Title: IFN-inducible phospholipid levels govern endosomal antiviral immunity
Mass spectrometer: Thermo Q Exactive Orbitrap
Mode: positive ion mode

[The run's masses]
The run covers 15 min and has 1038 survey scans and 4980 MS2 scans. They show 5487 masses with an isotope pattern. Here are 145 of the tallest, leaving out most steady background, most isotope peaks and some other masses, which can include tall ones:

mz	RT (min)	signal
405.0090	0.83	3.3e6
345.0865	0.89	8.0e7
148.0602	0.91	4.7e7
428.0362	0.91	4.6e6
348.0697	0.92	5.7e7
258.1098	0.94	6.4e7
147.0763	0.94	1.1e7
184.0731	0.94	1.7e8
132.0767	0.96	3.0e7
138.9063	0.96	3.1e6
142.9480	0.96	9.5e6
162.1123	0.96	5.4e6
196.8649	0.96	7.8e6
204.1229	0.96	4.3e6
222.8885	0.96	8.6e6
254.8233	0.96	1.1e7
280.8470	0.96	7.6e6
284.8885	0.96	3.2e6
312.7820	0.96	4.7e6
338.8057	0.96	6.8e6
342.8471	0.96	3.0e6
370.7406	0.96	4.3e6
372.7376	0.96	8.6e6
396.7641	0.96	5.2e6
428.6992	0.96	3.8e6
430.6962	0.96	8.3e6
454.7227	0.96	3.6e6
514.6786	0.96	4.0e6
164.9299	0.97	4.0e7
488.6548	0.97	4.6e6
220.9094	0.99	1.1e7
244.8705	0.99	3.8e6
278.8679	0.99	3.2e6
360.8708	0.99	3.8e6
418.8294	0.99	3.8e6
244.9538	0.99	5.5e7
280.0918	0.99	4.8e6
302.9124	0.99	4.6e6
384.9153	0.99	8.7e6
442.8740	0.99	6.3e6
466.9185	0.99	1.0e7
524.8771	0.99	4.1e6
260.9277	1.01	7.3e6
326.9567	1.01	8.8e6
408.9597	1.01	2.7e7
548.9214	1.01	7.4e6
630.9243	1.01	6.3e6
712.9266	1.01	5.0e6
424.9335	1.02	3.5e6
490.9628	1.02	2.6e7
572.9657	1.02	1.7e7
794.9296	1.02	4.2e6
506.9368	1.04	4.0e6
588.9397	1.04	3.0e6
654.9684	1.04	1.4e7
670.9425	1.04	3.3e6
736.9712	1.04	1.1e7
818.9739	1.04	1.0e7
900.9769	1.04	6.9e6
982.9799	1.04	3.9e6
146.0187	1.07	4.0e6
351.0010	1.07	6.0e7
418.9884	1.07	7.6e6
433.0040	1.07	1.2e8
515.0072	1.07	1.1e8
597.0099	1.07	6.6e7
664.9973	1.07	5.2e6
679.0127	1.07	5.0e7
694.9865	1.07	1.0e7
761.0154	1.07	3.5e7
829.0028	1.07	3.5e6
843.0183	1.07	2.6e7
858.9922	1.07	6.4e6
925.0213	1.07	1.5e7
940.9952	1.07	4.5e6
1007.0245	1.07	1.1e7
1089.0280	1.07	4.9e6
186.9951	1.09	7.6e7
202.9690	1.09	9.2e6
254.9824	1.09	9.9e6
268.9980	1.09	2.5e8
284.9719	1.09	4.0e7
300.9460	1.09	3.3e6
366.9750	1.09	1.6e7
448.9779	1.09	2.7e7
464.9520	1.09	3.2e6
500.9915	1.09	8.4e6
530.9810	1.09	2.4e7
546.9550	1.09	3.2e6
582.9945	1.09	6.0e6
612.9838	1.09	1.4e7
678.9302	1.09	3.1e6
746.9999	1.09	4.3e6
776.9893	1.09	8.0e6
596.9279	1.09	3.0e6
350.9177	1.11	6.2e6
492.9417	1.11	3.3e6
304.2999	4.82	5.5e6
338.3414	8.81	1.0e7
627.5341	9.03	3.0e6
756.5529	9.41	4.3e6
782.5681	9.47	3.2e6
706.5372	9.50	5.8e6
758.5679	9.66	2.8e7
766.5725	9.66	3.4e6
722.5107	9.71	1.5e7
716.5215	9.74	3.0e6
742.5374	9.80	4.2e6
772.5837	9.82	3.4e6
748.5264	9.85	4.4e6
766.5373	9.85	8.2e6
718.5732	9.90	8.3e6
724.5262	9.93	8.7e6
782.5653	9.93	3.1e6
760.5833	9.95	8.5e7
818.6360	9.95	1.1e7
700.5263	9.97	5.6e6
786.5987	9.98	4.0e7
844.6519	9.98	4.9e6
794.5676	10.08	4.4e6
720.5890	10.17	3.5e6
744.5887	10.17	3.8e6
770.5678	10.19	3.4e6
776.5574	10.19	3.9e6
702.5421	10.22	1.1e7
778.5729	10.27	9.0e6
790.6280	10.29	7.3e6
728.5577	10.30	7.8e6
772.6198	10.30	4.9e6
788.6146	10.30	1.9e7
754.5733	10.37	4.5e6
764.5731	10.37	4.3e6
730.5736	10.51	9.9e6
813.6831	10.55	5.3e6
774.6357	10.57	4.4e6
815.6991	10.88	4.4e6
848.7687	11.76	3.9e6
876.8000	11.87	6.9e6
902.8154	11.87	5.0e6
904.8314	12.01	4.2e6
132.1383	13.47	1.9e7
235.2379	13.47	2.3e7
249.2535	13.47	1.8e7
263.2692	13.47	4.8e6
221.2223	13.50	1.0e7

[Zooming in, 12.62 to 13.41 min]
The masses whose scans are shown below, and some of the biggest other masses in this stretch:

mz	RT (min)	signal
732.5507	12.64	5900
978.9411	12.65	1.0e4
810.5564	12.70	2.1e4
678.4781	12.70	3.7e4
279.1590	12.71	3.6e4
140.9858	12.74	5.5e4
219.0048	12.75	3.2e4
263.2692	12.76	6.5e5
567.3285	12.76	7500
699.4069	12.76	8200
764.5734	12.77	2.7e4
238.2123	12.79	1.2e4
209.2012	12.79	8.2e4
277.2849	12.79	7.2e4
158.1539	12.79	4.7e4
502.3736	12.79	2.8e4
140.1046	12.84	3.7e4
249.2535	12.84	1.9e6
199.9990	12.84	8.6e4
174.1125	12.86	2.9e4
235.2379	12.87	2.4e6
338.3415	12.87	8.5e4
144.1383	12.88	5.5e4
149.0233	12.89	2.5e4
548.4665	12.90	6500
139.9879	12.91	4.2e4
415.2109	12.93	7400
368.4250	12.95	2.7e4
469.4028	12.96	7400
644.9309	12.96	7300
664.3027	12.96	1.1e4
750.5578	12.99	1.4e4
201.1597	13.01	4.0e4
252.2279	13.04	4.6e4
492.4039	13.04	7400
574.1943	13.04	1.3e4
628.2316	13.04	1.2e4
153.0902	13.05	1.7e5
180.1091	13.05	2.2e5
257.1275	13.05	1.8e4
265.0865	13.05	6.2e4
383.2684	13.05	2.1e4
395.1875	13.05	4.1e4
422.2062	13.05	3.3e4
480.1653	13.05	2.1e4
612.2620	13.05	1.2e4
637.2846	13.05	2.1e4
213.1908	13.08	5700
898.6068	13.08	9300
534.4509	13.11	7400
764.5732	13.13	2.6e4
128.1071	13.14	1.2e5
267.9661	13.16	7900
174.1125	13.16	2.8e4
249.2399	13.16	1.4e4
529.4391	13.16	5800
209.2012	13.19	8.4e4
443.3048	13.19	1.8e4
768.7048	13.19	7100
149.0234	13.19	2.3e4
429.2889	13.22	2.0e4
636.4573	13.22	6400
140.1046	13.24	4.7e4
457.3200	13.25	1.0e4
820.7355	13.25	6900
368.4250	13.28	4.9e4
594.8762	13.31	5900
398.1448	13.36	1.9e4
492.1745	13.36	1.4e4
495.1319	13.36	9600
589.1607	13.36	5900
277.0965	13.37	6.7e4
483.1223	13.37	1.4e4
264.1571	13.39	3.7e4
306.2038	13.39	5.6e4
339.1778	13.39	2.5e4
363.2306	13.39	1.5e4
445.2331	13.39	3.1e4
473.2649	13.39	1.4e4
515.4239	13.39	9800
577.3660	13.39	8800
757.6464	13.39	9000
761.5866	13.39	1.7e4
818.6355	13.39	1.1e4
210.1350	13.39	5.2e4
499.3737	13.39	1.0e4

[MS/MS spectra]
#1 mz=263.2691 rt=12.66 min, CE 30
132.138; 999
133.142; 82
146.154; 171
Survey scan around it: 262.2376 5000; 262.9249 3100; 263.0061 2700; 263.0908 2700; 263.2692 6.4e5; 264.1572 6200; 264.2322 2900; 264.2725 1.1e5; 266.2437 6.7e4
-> Likely formula C7H17NO ([2M+H]+, ion C14H35N2O2+). Likely class: Organonitrogen compounds. This ion alone may not settle the call.
Peaks:
m/z 132.138 C7H18NO+
m/z 146.154 C8H20NO+

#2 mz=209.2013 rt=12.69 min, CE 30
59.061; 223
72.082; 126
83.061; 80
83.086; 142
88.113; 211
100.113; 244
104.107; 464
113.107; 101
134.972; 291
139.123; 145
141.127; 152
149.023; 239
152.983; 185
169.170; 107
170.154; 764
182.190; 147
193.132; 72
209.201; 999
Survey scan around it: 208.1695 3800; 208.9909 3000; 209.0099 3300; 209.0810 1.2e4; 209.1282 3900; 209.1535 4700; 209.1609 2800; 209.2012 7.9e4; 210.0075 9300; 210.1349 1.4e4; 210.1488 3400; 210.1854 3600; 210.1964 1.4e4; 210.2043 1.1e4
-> Best ion formula, uncertain: C13H25N2+. This spectrum alone may not be enough to confirm it.

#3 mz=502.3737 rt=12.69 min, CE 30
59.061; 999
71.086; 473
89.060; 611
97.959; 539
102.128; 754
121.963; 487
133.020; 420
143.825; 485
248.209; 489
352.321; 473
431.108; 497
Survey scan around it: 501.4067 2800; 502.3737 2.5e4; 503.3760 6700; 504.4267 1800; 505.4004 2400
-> Best ion formula, uncertain: C27H52NO7+. Much of the strong signal is not assigned to this ion.

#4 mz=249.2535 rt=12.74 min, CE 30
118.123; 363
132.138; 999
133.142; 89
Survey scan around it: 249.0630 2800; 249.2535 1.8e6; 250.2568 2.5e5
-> Fragments with one fitting formula: 132.138 C7H18NO+, 118.123 C6H16NO+.

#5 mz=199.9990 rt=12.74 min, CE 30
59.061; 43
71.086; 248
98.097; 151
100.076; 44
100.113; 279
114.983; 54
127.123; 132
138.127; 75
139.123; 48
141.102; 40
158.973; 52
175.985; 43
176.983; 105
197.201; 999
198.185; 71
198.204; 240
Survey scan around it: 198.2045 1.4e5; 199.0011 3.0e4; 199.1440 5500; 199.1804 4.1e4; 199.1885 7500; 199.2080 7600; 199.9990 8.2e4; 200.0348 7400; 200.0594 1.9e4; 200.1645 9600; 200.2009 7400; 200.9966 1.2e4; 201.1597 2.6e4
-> No annotation.

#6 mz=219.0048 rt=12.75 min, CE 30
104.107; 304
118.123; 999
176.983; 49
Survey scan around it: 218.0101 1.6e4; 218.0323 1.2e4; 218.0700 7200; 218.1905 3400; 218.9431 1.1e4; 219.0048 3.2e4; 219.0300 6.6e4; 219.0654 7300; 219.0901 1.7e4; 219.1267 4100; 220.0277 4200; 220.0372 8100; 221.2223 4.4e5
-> No confident match or formula. The spectrum may be mixed.

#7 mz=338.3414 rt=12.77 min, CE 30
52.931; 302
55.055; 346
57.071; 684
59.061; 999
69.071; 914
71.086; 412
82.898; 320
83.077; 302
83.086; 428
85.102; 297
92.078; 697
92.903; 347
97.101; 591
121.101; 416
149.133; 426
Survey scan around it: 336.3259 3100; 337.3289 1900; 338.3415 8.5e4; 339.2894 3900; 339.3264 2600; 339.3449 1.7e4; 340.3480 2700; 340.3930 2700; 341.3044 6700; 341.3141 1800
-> Composition C22H44NO+; not identified further.
Peaks:
m/z 55.055 C4H7+
m/z 57.071 C4H9+
m/z 69.071 C5H9+
m/z 71.086 C5H11+
m/z 83.086 C6H11+
m/z 85.102 C6H13+
m/z 97.101 C7H13+
m/z 121.101 C9H13+
m/z 149.133 C11H17+

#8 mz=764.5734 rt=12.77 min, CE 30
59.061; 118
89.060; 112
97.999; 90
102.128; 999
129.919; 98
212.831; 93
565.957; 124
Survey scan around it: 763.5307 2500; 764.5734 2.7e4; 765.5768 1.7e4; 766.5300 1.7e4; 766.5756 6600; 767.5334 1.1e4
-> Fragments with one fitting formula: 102.128 C6H16N+, 89.060 C4H9O2+, 59.061 C2H7N2+.

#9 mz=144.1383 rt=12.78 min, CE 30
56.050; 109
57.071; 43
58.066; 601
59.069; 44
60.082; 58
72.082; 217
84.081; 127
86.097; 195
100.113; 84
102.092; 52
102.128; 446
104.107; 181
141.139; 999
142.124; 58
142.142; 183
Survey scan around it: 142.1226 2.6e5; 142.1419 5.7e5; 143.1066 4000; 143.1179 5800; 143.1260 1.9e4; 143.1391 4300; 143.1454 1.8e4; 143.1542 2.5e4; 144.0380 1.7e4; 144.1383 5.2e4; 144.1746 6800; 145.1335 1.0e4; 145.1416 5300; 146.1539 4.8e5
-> Likely formula C8H17NO ([M+H]+, ion C8H18NO+).
Peaks:
m/z 56.050 C3H6N+ (C5H12O lost)
m/z 57.071 C4H9+ (C4H9NO lost)
m/z 58.066 C3H8N+ (C5H10O lost)
m/z 60.082 C3H10N+ (C5H8O lost)
m/z 72.082 C4H10N+ (C4H8O lost)
m/z 84.081 C5H10N+ (C3H8O lost)
m/z 86.097 C5H12N+ (C3H6O lost)
m/z 100.113 C6H14N+ (C2H4O lost)
m/z 102.092 C5H12NO+ (C3H6 lost)
m/z 102.128 C6H16N+ (C2H2O lost)
m/z 104.107 C5H14NO+ (C3H4 lost)

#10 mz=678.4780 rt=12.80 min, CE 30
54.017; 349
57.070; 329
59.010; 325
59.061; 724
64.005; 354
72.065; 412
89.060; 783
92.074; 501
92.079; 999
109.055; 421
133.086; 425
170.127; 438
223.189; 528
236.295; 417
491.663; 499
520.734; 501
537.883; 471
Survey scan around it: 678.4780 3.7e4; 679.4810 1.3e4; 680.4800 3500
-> Likely formula C35H64O11 ([M+NH4]+, ion C35H68NO11+). Much of the strong signal is not assigned to this ion.

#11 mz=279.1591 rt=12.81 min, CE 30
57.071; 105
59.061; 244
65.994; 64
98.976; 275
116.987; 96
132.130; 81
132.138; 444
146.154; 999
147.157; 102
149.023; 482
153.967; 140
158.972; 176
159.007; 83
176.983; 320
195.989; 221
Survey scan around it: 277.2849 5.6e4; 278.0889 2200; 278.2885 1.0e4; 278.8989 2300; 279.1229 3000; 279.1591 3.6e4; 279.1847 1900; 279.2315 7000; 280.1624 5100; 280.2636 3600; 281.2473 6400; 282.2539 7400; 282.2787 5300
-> Composition C16H23O4+; not identified further. Much of the strong signal is not assigned to this ion.

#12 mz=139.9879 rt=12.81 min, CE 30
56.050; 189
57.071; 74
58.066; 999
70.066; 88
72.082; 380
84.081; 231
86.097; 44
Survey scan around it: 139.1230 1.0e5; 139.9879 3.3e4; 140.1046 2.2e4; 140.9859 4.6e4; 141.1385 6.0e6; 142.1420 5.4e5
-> No confident match or formula. The spectrum may be mixed.

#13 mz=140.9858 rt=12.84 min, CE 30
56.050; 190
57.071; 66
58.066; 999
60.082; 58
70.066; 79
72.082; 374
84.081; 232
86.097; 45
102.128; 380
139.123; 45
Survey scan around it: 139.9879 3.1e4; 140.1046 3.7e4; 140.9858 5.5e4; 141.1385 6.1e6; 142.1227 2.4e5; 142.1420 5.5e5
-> No confident match or formula. The spectrum may be mixed.

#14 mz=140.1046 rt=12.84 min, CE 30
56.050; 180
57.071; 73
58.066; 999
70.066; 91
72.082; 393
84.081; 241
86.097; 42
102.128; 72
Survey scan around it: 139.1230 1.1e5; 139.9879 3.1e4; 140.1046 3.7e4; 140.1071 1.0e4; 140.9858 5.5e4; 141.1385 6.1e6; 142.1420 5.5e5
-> Best ion formula, uncertain: C6H15NNaO+. The spectrum may be mixed.
Peaks:
m/z 56.050 C3H6N+
m/z 57.071 C4H9+ (C2H6NNaO lost)
m/z 58.066 C3H8N+ (C3H7NaO lost)
m/z 70.066 C4H8N+
m/z 72.082 C4H10N+ (C2H5NaO lost)
m/z 84.081 C5H10N+
m/z 86.097 C5H12N+ (CH3NaO lost)
Possible structures for C6H15NO [M+Na]+ (probability):
N,N-Diethylethanolamine, CCN(CC)CCO (10%)
not listed (90%)

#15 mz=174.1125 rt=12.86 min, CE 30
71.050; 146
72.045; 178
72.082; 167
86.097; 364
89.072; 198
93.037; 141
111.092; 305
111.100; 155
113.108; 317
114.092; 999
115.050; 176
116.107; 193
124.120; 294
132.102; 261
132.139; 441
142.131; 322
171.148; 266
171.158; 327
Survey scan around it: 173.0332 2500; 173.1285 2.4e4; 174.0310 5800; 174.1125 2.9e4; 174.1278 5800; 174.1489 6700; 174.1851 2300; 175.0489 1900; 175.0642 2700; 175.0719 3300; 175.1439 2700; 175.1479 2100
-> Likely formula C8H15NO3 ([M+H]+, ion C8H16NO3+). Much of the strong signal is not assigned to this ion.

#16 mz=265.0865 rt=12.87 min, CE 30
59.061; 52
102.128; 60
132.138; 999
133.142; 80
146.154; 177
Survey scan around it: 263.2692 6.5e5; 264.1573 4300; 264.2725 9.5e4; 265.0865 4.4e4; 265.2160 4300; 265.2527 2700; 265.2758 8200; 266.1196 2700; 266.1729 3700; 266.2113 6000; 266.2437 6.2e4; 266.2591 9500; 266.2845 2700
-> Fragments with one fitting formula: 102.128 C6H16N+. Ranked ion formulas (unconfirmed): C11H19Cl2N2O+ 0.09.

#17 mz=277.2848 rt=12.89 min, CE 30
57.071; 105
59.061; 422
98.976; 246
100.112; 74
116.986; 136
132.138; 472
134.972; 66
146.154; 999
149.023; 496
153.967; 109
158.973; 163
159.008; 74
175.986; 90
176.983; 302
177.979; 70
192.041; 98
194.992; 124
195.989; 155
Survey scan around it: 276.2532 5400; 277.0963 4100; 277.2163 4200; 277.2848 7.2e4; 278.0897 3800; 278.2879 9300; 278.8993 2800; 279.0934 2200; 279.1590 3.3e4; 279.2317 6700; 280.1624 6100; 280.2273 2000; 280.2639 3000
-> Fragments with one fitting formula: 146.154 C8H20NO+, 132.138 C7H18NO+, 57.071 C4H9+.

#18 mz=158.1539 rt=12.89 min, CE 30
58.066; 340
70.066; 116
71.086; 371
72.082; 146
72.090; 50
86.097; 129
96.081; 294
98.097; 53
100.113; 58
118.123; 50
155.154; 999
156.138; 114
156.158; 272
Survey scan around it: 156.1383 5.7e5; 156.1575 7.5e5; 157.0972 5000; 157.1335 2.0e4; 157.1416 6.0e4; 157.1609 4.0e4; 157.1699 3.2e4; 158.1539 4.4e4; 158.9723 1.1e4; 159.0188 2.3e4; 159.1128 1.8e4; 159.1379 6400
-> Likely formula C9H19NO ([M+H]+, ion C9H20NO+).
Peaks:
m/z 58.066 C3H8N+
m/z 70.066 C4H8N+ (C5H12O lost)
m/z 71.086 C5H11+ (C4H9NO lost)
m/z 72.082 C4H10N+ (C5H10O lost)
m/z 86.097 C5H12N+ (C4H8O lost)
m/z 96.081 C6H10N+
m/z 98.097 C6H12N+ (C3H8O lost)
m/z 100.113 C6H14N+ (C3H6O lost)
m/z 118.123 C6H16NO+ (C3H4 lost)

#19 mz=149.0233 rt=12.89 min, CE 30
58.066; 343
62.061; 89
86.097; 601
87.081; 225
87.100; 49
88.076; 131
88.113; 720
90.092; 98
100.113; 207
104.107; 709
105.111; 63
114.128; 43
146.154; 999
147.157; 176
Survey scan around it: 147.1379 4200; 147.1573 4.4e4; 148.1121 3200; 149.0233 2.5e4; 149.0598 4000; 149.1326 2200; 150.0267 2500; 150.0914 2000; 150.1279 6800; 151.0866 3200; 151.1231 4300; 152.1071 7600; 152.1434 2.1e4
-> Unknown.

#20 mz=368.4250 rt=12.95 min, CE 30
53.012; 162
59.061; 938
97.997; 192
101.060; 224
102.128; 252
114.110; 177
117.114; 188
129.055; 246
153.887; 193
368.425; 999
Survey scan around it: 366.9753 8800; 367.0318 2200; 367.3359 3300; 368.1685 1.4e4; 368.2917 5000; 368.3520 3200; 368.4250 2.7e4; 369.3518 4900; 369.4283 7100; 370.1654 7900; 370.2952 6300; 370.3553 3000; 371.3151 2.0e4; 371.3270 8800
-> Fragments with one fitting formula: 129.055 C6H9O3+, 117.114 C4H13N4+, 102.128 C6H16N+, 101.060 C5H9O2+.

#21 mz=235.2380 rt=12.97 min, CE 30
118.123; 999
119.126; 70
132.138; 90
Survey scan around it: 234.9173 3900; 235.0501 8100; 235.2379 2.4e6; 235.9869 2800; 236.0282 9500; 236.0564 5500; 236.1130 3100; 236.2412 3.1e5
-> The ion at 118.123 would be the monomer if this is a proton-bound dimer. Fragments with one fitting formula: 132.138 C7H18NO+, 118.123 C6H16NO+.

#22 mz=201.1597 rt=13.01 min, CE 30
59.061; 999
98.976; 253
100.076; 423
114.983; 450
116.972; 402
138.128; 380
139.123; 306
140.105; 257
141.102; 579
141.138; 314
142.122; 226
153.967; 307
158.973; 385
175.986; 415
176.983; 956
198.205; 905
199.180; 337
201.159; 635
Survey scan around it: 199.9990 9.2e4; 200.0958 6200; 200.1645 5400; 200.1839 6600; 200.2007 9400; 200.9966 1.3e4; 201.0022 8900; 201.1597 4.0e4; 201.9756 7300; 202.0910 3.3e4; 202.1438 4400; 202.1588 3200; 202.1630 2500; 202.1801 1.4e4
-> Losses from the precursor: C2H4O2 to 141.138. Fragments with one fitting formula: 138.128 C9H16N+, 100.076 C5H10NO+.

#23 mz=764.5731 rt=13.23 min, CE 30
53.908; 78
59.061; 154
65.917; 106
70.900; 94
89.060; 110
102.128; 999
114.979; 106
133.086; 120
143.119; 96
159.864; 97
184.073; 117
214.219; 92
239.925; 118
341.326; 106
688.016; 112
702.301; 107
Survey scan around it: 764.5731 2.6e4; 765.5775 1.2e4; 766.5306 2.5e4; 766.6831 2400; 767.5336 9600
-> Fragments with one fitting formula: 143.119 C7H15N2O+, 102.128 C6H16N+, 89.060 C4H9O2+.

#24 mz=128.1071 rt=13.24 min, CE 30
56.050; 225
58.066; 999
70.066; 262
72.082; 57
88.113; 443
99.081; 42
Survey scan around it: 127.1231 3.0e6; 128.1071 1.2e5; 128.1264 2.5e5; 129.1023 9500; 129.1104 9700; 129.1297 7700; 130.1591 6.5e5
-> Likely formula C7H13NO ([M+H]+, ion C7H14NO+). The spectrum may be mixed.
Peaks:
m/z 56.050 C3H6N+ (C4H8O lost)
m/z 58.066 C3H8N+ (C4H6O lost)
m/z 70.066 C4H8N+ (C3H6O lost)
m/z 72.082 C4H10N+ (C3H4O lost)
m/z 99.081 C6H11O+ (CH3N lost)

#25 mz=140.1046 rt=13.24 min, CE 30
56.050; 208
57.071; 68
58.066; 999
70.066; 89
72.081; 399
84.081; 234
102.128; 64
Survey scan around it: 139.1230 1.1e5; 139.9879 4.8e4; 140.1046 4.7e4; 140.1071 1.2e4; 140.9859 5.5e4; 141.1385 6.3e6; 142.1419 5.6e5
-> Best ion formula, uncertain: C6H15NNaO+. The spectrum may be mixed.
Peaks:
m/z 56.050 C3H6N+
m/z 57.071 C4H9+ (C2H6NNaO lost)
m/z 58.066 C3H8N+ (C3H7NaO lost)
m/z 70.066 C4H8N+
m/z 72.081 C4H10N+ (C2H5NaO lost)
m/z 84.081 C5H10N+
Possible structures for C6H15NO [M+Na]+ (probability):
N,N-Diethylethanolamine, CCN(CC)CCO (10%)
not listed (90%)

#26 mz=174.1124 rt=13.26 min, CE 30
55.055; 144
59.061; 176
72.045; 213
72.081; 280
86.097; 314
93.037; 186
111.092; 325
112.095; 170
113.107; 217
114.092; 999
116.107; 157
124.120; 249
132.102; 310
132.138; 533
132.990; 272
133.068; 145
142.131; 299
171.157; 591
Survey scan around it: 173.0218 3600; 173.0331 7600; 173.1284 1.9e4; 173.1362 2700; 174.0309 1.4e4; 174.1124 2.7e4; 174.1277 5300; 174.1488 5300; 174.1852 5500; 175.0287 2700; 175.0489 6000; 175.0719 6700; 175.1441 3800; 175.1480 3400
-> Likely formula C8H15NO3 ([M+H]+, ion C8H16NO3+). Much of the strong signal is not assigned to this ion. The spectrum may be mixed.

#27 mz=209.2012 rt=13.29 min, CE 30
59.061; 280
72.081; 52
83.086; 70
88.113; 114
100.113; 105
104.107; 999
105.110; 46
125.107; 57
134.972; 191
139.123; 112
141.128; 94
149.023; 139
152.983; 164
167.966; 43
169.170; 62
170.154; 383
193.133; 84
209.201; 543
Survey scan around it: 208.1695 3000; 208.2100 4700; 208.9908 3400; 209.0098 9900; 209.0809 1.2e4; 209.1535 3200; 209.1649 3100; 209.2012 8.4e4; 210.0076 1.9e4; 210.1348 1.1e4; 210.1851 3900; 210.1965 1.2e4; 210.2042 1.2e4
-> Best ion formula, uncertain: C13H25N2+. This spectrum alone may not be enough to confirm it. Much of the strong signal is not assigned to this ion.

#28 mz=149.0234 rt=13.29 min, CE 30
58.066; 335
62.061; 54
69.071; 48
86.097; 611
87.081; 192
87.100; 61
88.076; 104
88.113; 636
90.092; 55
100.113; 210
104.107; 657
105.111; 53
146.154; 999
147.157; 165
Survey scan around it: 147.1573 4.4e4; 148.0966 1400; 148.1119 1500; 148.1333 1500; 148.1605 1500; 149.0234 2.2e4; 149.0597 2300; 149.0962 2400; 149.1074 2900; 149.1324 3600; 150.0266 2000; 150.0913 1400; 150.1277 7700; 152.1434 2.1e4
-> Unknown.

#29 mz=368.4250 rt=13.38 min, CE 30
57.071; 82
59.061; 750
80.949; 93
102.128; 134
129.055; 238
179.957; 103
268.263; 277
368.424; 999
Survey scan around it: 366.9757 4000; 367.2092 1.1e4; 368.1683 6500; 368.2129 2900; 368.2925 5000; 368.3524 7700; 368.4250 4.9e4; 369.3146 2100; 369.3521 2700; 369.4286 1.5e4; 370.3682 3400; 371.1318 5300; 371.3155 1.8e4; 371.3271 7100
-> Fragments with one fitting formula: 129.055 C6H9O3+, 102.128 C6H16N+.

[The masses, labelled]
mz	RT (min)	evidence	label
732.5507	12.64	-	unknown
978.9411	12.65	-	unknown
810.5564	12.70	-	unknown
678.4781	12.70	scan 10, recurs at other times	probably C35H64O11 [M+NH4]+ (the spectrum may be mixed) (perhaps background, or a peak's tail)
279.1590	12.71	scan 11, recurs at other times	probably C16H23O4+ (the spectrum may be mixed) (perhaps background, or a peak's tail)
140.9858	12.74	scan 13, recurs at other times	unknown (perhaps background, or a peak's tail)
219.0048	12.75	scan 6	unknown
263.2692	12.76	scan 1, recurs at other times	probably C7H17NO [2M+H]+ (perhaps background, or a peak's tail)
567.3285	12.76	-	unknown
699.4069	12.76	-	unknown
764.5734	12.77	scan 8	unknown
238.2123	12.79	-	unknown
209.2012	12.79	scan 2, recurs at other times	tentatively C13H25N2+ (perhaps background, or a peak's tail)
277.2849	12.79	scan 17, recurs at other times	unknown (perhaps background, or a peak's tail)
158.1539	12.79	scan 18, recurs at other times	probably C9H19NO [M+H]+ (perhaps background, or a peak's tail)
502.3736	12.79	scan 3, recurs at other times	tentatively C27H52NO7+ (the spectrum may be mixed) (perhaps background, or a peak's tail)
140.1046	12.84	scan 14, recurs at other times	tentatively C6H15NNaO+ (the spectrum may be mixed) (perhaps background, or a peak's tail)
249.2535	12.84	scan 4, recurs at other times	unknown (perhaps background, or a peak's tail)
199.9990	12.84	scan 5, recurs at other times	unknown (perhaps background, or a peak's tail)
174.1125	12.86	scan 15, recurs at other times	probably C8H15NO3 [M+H]+ (the spectrum may be mixed) (perhaps background, or a peak's tail)
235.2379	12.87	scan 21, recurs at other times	unknown (perhaps background, or a peak's tail)
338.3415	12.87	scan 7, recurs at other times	C22H44NO+ (perhaps background, or a peak's tail)
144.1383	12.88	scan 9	probably C8H17NO [M+H]+
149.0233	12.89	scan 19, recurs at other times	unknown (perhaps background, or a peak's tail)
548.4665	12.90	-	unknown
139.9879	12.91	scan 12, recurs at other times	unknown (perhaps background, or a peak's tail)
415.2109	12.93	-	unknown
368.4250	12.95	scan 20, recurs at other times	unknown (perhaps background, or a peak's tail)
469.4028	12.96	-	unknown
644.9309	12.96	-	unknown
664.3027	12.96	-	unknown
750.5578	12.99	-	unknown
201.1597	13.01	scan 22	unknown
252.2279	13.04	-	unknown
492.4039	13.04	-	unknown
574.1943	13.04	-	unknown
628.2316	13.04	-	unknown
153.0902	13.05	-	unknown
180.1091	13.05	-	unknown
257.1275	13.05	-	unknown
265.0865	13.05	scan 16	unknown
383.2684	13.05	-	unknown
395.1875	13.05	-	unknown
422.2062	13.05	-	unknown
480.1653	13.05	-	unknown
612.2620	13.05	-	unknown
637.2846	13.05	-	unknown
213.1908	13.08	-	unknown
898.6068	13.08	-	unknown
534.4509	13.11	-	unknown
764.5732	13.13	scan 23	unknown
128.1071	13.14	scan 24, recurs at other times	probably C7H13NO [M+H]+ (the spectrum may be mixed) (perhaps background, or a peak's tail)
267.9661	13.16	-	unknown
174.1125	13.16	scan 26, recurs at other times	probably C8H15NO3 [M+H]+ (the spectrum may be mixed) (perhaps background, or a peak's tail)
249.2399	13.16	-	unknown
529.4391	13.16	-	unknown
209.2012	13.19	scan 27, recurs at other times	tentatively C13H25N2+ (the spectrum may be mixed) (perhaps background, or a peak's tail)
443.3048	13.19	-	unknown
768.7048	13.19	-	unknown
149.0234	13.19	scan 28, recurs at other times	unknown (perhaps background, or a peak's tail)
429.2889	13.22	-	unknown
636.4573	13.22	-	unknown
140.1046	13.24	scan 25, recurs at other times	tentatively C6H15NNaO+ (the spectrum may be mixed) (perhaps background, or a peak's tail)
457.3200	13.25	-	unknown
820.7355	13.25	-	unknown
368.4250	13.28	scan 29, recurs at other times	unknown (perhaps background, or a peak's tail)
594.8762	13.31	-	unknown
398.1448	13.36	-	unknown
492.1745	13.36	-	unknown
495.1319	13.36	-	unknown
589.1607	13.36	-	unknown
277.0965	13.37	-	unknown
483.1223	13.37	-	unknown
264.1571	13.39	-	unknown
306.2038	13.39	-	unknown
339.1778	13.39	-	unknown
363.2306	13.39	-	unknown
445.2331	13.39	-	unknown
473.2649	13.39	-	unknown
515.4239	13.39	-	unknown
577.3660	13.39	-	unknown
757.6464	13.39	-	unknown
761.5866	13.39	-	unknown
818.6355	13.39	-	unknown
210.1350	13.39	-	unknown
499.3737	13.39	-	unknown